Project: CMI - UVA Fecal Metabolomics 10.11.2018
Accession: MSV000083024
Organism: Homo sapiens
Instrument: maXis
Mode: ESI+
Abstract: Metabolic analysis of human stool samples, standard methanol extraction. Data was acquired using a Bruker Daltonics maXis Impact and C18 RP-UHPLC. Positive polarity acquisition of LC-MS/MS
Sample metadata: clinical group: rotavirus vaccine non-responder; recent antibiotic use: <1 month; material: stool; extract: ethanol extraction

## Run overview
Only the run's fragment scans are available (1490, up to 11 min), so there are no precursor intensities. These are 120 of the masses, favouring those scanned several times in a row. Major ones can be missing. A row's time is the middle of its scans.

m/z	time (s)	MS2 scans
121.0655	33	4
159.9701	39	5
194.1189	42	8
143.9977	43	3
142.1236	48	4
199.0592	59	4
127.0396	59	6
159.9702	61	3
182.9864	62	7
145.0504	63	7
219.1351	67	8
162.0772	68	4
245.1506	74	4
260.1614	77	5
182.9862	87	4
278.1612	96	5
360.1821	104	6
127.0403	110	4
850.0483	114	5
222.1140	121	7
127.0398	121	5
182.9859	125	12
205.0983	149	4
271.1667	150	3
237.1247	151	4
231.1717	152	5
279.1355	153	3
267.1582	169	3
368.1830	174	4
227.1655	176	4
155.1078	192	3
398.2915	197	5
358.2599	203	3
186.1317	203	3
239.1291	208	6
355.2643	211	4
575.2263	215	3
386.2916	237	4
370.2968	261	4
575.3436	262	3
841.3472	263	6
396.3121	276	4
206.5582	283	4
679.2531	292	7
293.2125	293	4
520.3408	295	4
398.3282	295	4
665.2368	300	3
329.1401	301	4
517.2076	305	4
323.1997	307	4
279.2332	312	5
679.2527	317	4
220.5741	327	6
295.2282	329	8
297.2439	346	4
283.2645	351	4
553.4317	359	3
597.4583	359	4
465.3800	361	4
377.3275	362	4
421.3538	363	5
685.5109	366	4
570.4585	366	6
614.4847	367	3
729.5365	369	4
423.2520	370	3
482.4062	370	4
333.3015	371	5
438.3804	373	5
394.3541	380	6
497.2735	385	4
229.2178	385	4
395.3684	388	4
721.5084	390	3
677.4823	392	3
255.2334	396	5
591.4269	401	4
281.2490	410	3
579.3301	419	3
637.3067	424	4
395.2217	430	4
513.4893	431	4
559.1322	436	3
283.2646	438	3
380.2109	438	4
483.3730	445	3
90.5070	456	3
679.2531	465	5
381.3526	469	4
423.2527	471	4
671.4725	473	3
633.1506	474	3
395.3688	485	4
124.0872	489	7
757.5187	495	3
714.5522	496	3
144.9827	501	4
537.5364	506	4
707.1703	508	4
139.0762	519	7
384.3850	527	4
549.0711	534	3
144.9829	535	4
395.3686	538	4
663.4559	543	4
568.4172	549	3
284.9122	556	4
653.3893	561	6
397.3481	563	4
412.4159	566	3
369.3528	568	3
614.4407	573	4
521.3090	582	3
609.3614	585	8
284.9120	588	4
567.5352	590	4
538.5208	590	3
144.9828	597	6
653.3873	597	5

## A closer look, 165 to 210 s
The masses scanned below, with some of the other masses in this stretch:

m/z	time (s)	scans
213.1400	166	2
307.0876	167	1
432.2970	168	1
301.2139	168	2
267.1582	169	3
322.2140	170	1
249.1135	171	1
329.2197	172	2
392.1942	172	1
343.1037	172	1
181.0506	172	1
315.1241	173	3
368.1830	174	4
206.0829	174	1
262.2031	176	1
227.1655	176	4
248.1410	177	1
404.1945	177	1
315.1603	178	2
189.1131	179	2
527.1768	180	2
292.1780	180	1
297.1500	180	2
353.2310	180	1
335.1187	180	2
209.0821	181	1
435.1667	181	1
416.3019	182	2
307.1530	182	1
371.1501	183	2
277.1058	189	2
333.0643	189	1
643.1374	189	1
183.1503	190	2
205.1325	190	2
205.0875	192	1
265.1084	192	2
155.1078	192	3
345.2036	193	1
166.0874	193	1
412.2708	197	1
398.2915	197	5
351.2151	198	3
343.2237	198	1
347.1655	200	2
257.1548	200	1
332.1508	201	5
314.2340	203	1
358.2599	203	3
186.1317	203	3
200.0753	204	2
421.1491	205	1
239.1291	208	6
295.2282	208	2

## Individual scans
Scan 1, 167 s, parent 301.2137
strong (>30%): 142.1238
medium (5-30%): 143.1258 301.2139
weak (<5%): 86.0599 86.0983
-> C15H29N2O4+; most likely C15H28N2O4 as [M+H]+. No structure assigned.
Peak formulas, by exact mass: 142.1238: C8H16NO+ (C7H13NO3 lost); 301.2139: precursor

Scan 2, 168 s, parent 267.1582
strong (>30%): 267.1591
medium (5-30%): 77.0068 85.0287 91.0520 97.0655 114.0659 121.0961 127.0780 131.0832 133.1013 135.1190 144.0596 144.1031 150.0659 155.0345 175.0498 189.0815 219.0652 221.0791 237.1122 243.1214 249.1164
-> Best ion formula, uncertain: C15H23O4+. A better scan would help confirm this.

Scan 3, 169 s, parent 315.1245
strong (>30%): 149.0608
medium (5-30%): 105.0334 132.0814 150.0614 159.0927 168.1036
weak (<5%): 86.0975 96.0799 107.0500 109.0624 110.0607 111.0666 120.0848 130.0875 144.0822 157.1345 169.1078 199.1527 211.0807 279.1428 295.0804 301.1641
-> C18H19O5+; most likely C18H18O5 as [M+H]+. No structure assigned. A better scan would help confirm this.
Peak formulas, by exact mass: 105.0334: C7H5O+; 149.0608: C9H9O2+ (C9H10O3 lost)
Chance of each structure for C18H18O5 [M+H]+: Diethylene glycol dibenzoate, O=C(OCCOCCOC(=O)c1ccccc1)c1ccccc1: 0.40; something else: 0.60

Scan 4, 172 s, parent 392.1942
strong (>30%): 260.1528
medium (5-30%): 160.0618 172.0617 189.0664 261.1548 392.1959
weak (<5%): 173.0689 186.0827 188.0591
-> C18H26N5O5+; most likely C18H25N5O5 as [M+H]+. No structure assigned.
Peak formulas, by exact mass: 189.0664: C10H9N2O2+; 392.1959: precursor
Chance of each structure for C18H25N5O5 [M+H]+: CCCCCC(O)c1cnc2c3ncn(C4OC(CO)C(O)C4O)c3ncn12 (in silico): 0.19; CCCCCC(O)C#Cc1nc(N)c2ncn(C3OC(CO)C(O)C3O)c2n1: 0.12; something else: 0.69

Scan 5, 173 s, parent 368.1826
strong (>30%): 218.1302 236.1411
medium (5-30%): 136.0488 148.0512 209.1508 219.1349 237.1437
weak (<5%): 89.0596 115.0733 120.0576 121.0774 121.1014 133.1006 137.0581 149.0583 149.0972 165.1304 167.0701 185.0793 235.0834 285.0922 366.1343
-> C17H26N3O6+; most likely C17H25N3O6 as [M+H]+. No structure assigned. Class: Pyrimidine nucleosides.
Peak formulas, by exact mass: 89.0596: C4H9O2+; 148.0512: C7H6N3O+; 209.1508: C8H21N2O4+ (C9H5NO2 lost); 218.1302: C12H16N3O+ (C5H10O5 lost); 236.1411: C12H18N3O2+ (C5H8O4 lost)
Chance of each structure for C17H25N3O6 [M+H]+: CCCCCC(O)c1cnc2ccn(C3OC(CO)C(O)C3O)c(=O)n12 (in silico): 0.15; something else: 0.85

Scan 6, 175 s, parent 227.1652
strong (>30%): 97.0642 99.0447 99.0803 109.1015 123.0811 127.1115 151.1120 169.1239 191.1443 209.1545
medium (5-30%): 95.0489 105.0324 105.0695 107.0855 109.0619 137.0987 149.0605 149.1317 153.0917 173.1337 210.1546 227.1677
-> Composition C13H23O3+; not identified further.
Peak formulas, by exact mass: 95.0489: C6H7O+ (C7H16O2 lost); 97.0642: C6H9O+ (C7H14O2 lost); 99.0447: C5H7O2+ (C8H16O lost); 99.0803: C6H11O+ (C7H12O2 lost); 105.0695: C8H9+; 107.0855: C8H11+ (C5H12O3 lost); 109.1015: C8H13+ (C5H10O3 lost); 123.0811: C8H11O+ (C5H12O2 lost); 127.1115: C8H15O+ (C5H8O2 lost); 151.1120: C10H15O+ (C3H8O2 lost); 153.0917: C9H13O2+ (C4H10O lost); 169.1239: C10H17O2+ (C3H6O lost); 173.1337: C13H17+ (3 H2O lost); 191.1443: C13H19O+ (2 H2O lost); 209.1545: C13H21O2+ (H2O lost); 227.1677: precursor

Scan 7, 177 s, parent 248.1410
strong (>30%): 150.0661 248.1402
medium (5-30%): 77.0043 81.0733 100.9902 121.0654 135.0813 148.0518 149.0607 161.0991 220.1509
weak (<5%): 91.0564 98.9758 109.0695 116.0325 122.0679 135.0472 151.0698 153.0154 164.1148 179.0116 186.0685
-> Tentatively 3,N4-4-Oxo-(2E)-nonenal-cytosine, CCCCCC(=O)Cc1cnc2cc[nH]c(=O)n12 or a related isomer (C13H17N3O2, [M+H]+).

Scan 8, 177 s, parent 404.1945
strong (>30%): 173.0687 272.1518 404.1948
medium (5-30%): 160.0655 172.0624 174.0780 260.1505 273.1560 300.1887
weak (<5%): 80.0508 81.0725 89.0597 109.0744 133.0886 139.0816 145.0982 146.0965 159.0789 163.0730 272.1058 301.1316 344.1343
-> C19H26N5O5+; most likely C19H25N5O5 as [M+H]+. No structure assigned.
Peak formulas, by exact mass: 172.0624: C8H6N5+; 174.0780: C8H8N5+; 272.1518: C14H18N5O+ (C5H8O4 lost); 404.1948: precursor
Chance of each structure for C19H25N5O5 [M+H]+: CCCCCC(=O)Cc1cnc2c3ncn(C4OC(CO)C(O)C4O)c3ncn12 (in silico): 0.20; Nc1nc(C#CCC2(O)CCCCC2)nc2c1ncn2C1OC(CO)C(O)C1O: 0.04; something else: 0.76

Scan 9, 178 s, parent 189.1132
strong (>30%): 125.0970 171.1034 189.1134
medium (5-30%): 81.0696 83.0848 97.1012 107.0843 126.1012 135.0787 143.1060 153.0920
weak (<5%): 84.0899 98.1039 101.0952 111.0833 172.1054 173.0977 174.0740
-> Level 2: Azelaic acid | C9H16O4 | [M+H]+ | O=C(O)CCCCCCCC(=O)O Lipid shorthand: FA 9:1;O2. No standard was run, so an isomer is possible.
Peak formulas, by exact mass: 83.0848: C6H11+ (C3H6O4 lost); 97.1012: C7H13+ (C2H4O4 lost); 125.0970: C8H13O+ (CH2O2 + H2O lost); 153.0920: C9H13O2+ (2 H2O lost); 171.1034: C9H15O3+ (H2O lost); 189.1134: precursor

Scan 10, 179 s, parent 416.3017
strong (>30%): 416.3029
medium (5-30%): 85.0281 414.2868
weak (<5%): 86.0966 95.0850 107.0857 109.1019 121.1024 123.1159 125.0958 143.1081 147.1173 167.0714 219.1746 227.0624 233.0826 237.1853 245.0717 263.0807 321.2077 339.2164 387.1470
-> acylcarnitine; CAR 15:1;O2; C22H41NO6; [M+H]+. The places of the oxygens and of any double bond are not determined.
Peak formulas, by exact mass: 85.0281: C4H5O2+; 86.0966: C5H12N+; 95.0850: C7H11+; 107.0857: C8H11+; 109.1019: C8H13+; 121.1024: C9H13+; 125.0958: C8H13O+; 143.1081: C8H15O2+; 147.1173: C11H15+; 167.0714: C9H11O3+; 219.1746: C15H23O+; 237.1853: C15H25O2+ (C7H17NO4 lost); 321.2077: C19H29O4+; 339.2164: C19H31O5+; 416.3029: precursor

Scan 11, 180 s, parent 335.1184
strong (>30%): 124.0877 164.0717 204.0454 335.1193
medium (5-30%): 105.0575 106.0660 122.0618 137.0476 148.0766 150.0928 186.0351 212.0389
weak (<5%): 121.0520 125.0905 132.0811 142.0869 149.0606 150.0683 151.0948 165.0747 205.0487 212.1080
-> C15H19N4O3S+; most likely C15H18N4O3S as [M+H]+. No structure assigned. Class: Benzene and substituted derivatives.
Peak formulas, by exact mass: 105.0575: C7H7N+•; 106.0660: C7H8N+; 121.0520: C5H5N4+; 124.0877: C6H10N3+; 132.0811: C9H10N+; 137.0476: C7H7NO2+•; 142.0869: C7H12NO2+ (C8H7N3OS lost); 148.0766: C9H10NO+ (C6H9N3O2S lost); 149.0606: C9H9O2+ (C6H10N4OS lost); 150.0928: C9H12NO+ (C6H7N3O2S lost); 164.0717: C9H10NO2+ (C6H9N3OS lost); 212.0389: C9H10NO3S+ (C6H9N3 lost); 212.1080: C14H14NO+ (CH5N3O2S lost); 335.1193: precursor

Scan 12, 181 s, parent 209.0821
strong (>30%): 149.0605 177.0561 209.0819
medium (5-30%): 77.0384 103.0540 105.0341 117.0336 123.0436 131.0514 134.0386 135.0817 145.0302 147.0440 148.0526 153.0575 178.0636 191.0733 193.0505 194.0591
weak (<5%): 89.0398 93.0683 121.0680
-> C11H13O4+; most likely C11H12O4 as [M+H]+. No structure assigned.
Peak formulas, by exact mass: 77.0384: C6H5+ (C5H8O4 lost); 89.0398: C7H5+ (C4H8O4 lost); 103.0540: C8H7+ (C3H6O4 lost); 105.0341: C7H5O+ (C4H8O3 lost); 117.0336: C8H5O+ (C3H8O3 lost); 123.0436: C7H7O2+ (C4H6O2 lost); 135.0817: C9H11O+ (C2H2O3 lost); 147.0440: C9H7O2+ (C2H6O2 lost); 149.0605: C9H9O2+ (C2H4O2 lost); 177.0561: C10H9O3+ (CH4O lost); 193.0505: C10H9O4+ (CH4 lost); 194.0591: C10H10O4+•; 209.0819: precursor
Chance of each structure for C11H12O4 [M+H]+: Sinapaldehyde, COc1cc(C=CC=O)cc(OC)c1O: 0.33; Methyl ferulate, COC(=O)C=Cc1ccc(O)c(OC)c1: 0.04; something else: 0.63

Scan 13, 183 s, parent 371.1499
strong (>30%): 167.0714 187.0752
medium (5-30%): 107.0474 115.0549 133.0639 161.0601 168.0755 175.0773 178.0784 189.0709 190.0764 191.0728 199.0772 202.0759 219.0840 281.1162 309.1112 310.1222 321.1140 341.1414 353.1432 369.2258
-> Best ion formula, uncertain: C21H23O6+.
Peak formulas, by exact mass: 115.0549: C9H7+; 161.0601: C10H9O2+; 167.0714: C9H11O3+; 187.0752: C12H11O2+ (C9H12O4 lost); 189.0709: C15H9+ (C6H14O6 lost); 199.0772: C13H11O2+ (C8H12O4 lost); 321.1140: C20H17O4+; 341.1414: C20H21O5+ (CH2O lost)
Chance of each structure for C21H24O7 [M+H-H2O]+: Simulanol, COc1cc(C2Oc3c(OC)cc(C=CCO)cc3C2CO)cc(OC)c1O: 0.20; something else: 0.80

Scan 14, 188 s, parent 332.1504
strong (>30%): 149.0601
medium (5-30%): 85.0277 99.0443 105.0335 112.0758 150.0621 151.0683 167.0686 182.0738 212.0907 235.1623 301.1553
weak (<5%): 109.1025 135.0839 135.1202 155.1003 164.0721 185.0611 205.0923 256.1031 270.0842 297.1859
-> Composition C18H22NO5+; not identified further.
Peak formulas, by exact mass: 85.0277: C4H5O2+; 99.0443: C5H7O2+; 105.0335: C7H5O+; 112.0758: C6H10NO+; 149.0601: C9H9O2+ (C9H13NO3 lost); 164.0721: C9H10NO2+ (C9H12O3 lost)

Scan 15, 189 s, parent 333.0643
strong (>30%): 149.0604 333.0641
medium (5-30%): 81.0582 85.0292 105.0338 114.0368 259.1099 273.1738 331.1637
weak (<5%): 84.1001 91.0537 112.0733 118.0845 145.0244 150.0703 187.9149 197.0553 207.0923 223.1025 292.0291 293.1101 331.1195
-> Tentatively Sulfadimethoxine, COc1cc(NS(=O)(=O)c2ccc(N)cc2)nc(OC)n1 (C12H14N4O4S, [M+Na]+). Class: Benzene and substituted derivatives. This ion alone may not settle the call.
Peak formulas, by exact mass: 85.0292: C4H5O2+; 91.0537: C7H7+; 105.0338: C7H5O+; 114.0368: C5H8NS+; 145.0244: C4H5N2O4+ (C8H9N2NaS lost); 149.0604: C9H9O2+ (C3H5N4NaO2S lost); 333.0641: precursor

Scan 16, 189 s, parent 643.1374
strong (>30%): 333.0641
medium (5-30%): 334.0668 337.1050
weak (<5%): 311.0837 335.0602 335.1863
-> Elutes with scan 15, and the two masses fit one molecule, C12H14N4O4S, as [M+Na]+ there and [2M+Na]+ here. That would make the ion C24H28N8NaO8S2+.

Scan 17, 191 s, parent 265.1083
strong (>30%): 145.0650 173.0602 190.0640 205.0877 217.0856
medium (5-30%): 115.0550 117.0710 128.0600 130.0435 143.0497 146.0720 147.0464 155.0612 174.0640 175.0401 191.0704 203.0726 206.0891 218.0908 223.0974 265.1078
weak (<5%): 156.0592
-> Composition C14H17O5+; not identified further.
Peak formulas, by exact mass: 115.0550: C9H7+ (C5H10O5 lost); 117.0710: C9H9+ (C5H8O5 lost); 143.0497: C10H7O+ (C4H10O4 lost); 145.0650: C10H9O+ (C4H8O4 lost); 173.0602: C11H9O2+ (C3H8O3 lost); 175.0401: C10H7O3+ (C4H10O2 lost); 190.0640: C11H10O3+•; 191.0704: C11H11O3+ (C3H6O2 lost); 205.0877: C12H13O3+ (C2H4O2 lost); 217.0856: C13H13O3+ (CH4O2 lost); 223.0974: C12H15O4+ (C2H2O lost); 265.1078: precursor
Chance of each structure for C14H16O5 [M+H]+: COC(=O)C=CC=Cc1cc(OC)c(O)c(OC)c1: 0.13; something else: 0.87

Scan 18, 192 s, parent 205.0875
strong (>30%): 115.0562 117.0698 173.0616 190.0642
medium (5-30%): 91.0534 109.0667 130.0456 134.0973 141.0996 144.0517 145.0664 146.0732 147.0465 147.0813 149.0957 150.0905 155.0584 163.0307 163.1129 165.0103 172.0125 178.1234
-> C12H13O3+; most likely C12H12O3 as [M+H]+. No structure assigned.
Peak formulas, by exact mass: 117.0698: C9H9+ (C3H4O3 lost); 145.0664: C10H9O+ (C2H4O2 lost); 146.0732: C10H10O+•; 147.0813: C10H11O+ (C2H2O2 lost); 149.0957: C10H13O+ (C2O2 lost); 173.0616: C11H9O2+ (CH4O lost); 190.0642: C11H10O3+•

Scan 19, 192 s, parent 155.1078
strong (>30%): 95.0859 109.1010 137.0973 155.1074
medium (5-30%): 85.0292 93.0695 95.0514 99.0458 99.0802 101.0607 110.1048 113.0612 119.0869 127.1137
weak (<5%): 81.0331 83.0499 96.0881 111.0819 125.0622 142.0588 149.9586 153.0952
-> Composition C9H15O2+; not identified further.
Peak formulas, by exact mass: 81.0331: C5H5O+ (C4H10O lost); 85.0292: C4H5O2+ (C5H10 lost); 93.0695: C7H9+ (C2H6O2 lost); 95.0859: C7H11+ (C2H4O2 lost); 99.0802: C6H11O+ (C3H4O lost); 101.0607: C5H9O2+ (C4H6 lost); 109.1010: C8H13+ (CH2O2 lost); 113.0612: C6H9O2+ (C3H6 lost); 119.0869: C9H11+ (2 H2O lost); 137.0973: C9H13O+ (H2O lost); 155.1074: precursor

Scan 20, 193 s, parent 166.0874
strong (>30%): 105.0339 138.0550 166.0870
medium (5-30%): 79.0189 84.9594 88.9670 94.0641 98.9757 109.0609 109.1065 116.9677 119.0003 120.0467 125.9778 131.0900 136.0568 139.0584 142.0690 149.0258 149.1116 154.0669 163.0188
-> C9H12NO2+; most likely C9H11NO2 as [M+H]+. No structure assigned.
Peak formulas, by exact mass: 79.0189: C5H3O+ (C4H9NO lost); 105.0339: C7H5O+ (C2H7NO lost); 138.0550: C7H8NO2+ (C2H4 lost); 166.0870: precursor
Chance of each structure for C9H11NO2 [M+H]+: Ethyl 3-aminobenzoate, CCOC(=O)c1cccc(N)c1: 0.23; benzocaine, CCOC(=O)c1ccc(N)cc1: 0.13; something else: 0.64

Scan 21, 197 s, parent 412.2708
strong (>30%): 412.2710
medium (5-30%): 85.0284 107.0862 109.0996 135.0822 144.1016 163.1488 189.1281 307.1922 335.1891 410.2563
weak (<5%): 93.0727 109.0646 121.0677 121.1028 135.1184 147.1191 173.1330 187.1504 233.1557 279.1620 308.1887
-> [M+H]+ of CAR 15:3;O2, C22H37NO6 (rule-based lipid annotation).
Peak formulas, by exact mass: 85.0284: C4H5O2+; 107.0862: C8H11+; 109.0646: C7H9O+; 135.1184: C10H15+; 144.1016: C7H14NO2+; 163.1488: C12H19+; 173.1330: C13H17+; 189.1281: C13H17O+; 233.1557: C15H21O2+ (C7H17NO4 lost); 307.1922: C18H27O4+ (C4H11NO2 lost); 308.1887: C17H26NO4+ (C5H12O2 lost); 412.2710: precursor

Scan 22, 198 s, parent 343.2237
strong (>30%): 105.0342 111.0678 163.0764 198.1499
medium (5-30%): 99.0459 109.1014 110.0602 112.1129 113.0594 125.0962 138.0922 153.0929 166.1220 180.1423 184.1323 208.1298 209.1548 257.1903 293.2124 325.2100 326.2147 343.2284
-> Best ion formula, uncertain: C17H31N2O5+.
Peak formulas, by exact mass: 105.0342: C7H5O+; 109.1014: C8H13+; 110.0602: C6H8NO+; 112.1129: C7H14N+; 113.0594: C6H9O2+; 125.0962: C8H13O+; 138.0922: C8H12NO+; 163.0764: C10H11O2+; 198.1499: C11H20NO2+ (C6H11NO3 lost); 209.1548: C13H21O2+ (C4H10N2O3 lost)

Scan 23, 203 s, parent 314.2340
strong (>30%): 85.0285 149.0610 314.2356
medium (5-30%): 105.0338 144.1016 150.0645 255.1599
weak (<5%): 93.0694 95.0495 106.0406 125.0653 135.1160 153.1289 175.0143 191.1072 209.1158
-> Level 3: CAR 10:1 | C17H31NO4 | [M+H]+. The chain is known only by its carbons and double bonds.
Peak formulas, by exact mass: 85.0285: C4H5O2+; 105.0338: C7H5O+; 144.1016: C7H14NO2+ (C10H18O2 lost); 149.0610: C9H9O2+; 153.1289: C10H17O+ (C7H15NO3 lost); 255.1599: C14H23O4+ (C3H9N lost); 314.2356: precursor

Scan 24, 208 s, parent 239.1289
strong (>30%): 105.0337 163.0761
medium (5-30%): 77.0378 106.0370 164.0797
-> C13H19O4+; most likely C13H18O4 as [M+H]+. No structure assigned. Class: Benzene and substituted derivatives.
Peak formulas, by exact mass: 77.0378: C6H5+ (C7H14O4 lost); 105.0337: C7H5O+ (C6H14O3 lost); 163.0761: C10H11O2+ (C3H8O2 lost)

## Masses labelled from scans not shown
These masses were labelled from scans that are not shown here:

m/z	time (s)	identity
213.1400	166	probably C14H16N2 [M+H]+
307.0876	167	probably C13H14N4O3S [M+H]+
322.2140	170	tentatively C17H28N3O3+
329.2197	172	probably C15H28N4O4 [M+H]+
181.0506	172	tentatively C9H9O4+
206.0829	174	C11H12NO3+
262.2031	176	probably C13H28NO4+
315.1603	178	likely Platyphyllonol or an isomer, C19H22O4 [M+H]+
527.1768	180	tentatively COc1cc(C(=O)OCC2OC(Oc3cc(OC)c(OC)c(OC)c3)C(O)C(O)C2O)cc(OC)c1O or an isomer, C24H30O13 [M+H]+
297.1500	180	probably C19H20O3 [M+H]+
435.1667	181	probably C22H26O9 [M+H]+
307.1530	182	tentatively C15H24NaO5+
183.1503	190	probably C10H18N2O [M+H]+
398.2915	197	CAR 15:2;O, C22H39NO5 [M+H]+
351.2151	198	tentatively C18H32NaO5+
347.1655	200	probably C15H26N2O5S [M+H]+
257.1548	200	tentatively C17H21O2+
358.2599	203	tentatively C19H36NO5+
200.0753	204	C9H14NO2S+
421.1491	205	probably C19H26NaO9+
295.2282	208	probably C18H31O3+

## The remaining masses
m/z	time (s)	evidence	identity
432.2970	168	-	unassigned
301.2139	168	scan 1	probably C15H28N2O4 [M+H]+
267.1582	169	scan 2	tentatively C15H23O4+
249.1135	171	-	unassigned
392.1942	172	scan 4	probably C18H25N5O5 [M+H]+
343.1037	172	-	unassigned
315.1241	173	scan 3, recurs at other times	probably C18H18O5 [M+H]+ (perhaps background, or a peak's tail)
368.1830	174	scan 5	probably C17H25N3O6 [M+H]+
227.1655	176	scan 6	C13H23O3+
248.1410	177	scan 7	tentatively 3,N4-4-Oxo-(2E)-nonenal-cytosine or an isomer, C13H17N3O2 [M+H]+
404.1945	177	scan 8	probably C19H25N5O5 [M+H]+
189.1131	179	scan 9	putatively Azelaic acid, C9H16O4 [M+H]+
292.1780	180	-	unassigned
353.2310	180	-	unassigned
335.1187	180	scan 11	probably C15H18N4O3S [M+H]+
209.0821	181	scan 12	probably C11H12O4 [M+H]+
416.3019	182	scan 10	CAR 15:1;O2, C22H41NO6 [M+H]+
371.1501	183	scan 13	tentatively C21H23O6+
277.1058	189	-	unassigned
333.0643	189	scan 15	tentatively Sulfadimethoxine, C12H14N4O4S [M+Na]+, often an added standard
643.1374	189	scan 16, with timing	probably [2M+Na]+ of the molecule that gives 333.0643 (tentatively Sulfadimethoxine), often an added standard
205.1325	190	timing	probably [M+Na]+ of the molecule that gives 183.1503 (C10H18N2O)
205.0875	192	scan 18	probably C12H12O3 [M+H]+
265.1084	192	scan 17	C14H17O5+
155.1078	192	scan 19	C9H15O2+
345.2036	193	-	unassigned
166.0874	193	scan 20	probably C9H11NO2 [M+H]+
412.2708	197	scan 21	CAR 15:3;O2, C22H37NO6 [M+H]+
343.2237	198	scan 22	tentatively C17H31N2O5+
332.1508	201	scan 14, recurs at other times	C18H22NO5+ (perhaps background, or a peak's tail)
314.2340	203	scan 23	CAR 10:1, C17H31NO4 [M+H]+
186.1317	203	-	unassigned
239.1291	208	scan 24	probably C13H18O4 [M+H]+

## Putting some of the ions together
- At 189 s, 2 masses probably come from one molecule, tentatively Sulfadimethoxine (C12H14N4O4S), often an added standard: 333.0643 [M+Na]+ and 643.1374 [2M+Na]+.
- At 190 s, 2 masses probably come from one molecule, C10H18N2O: 183.1503 [M+H]+ and 205.1325 [M+Na]+.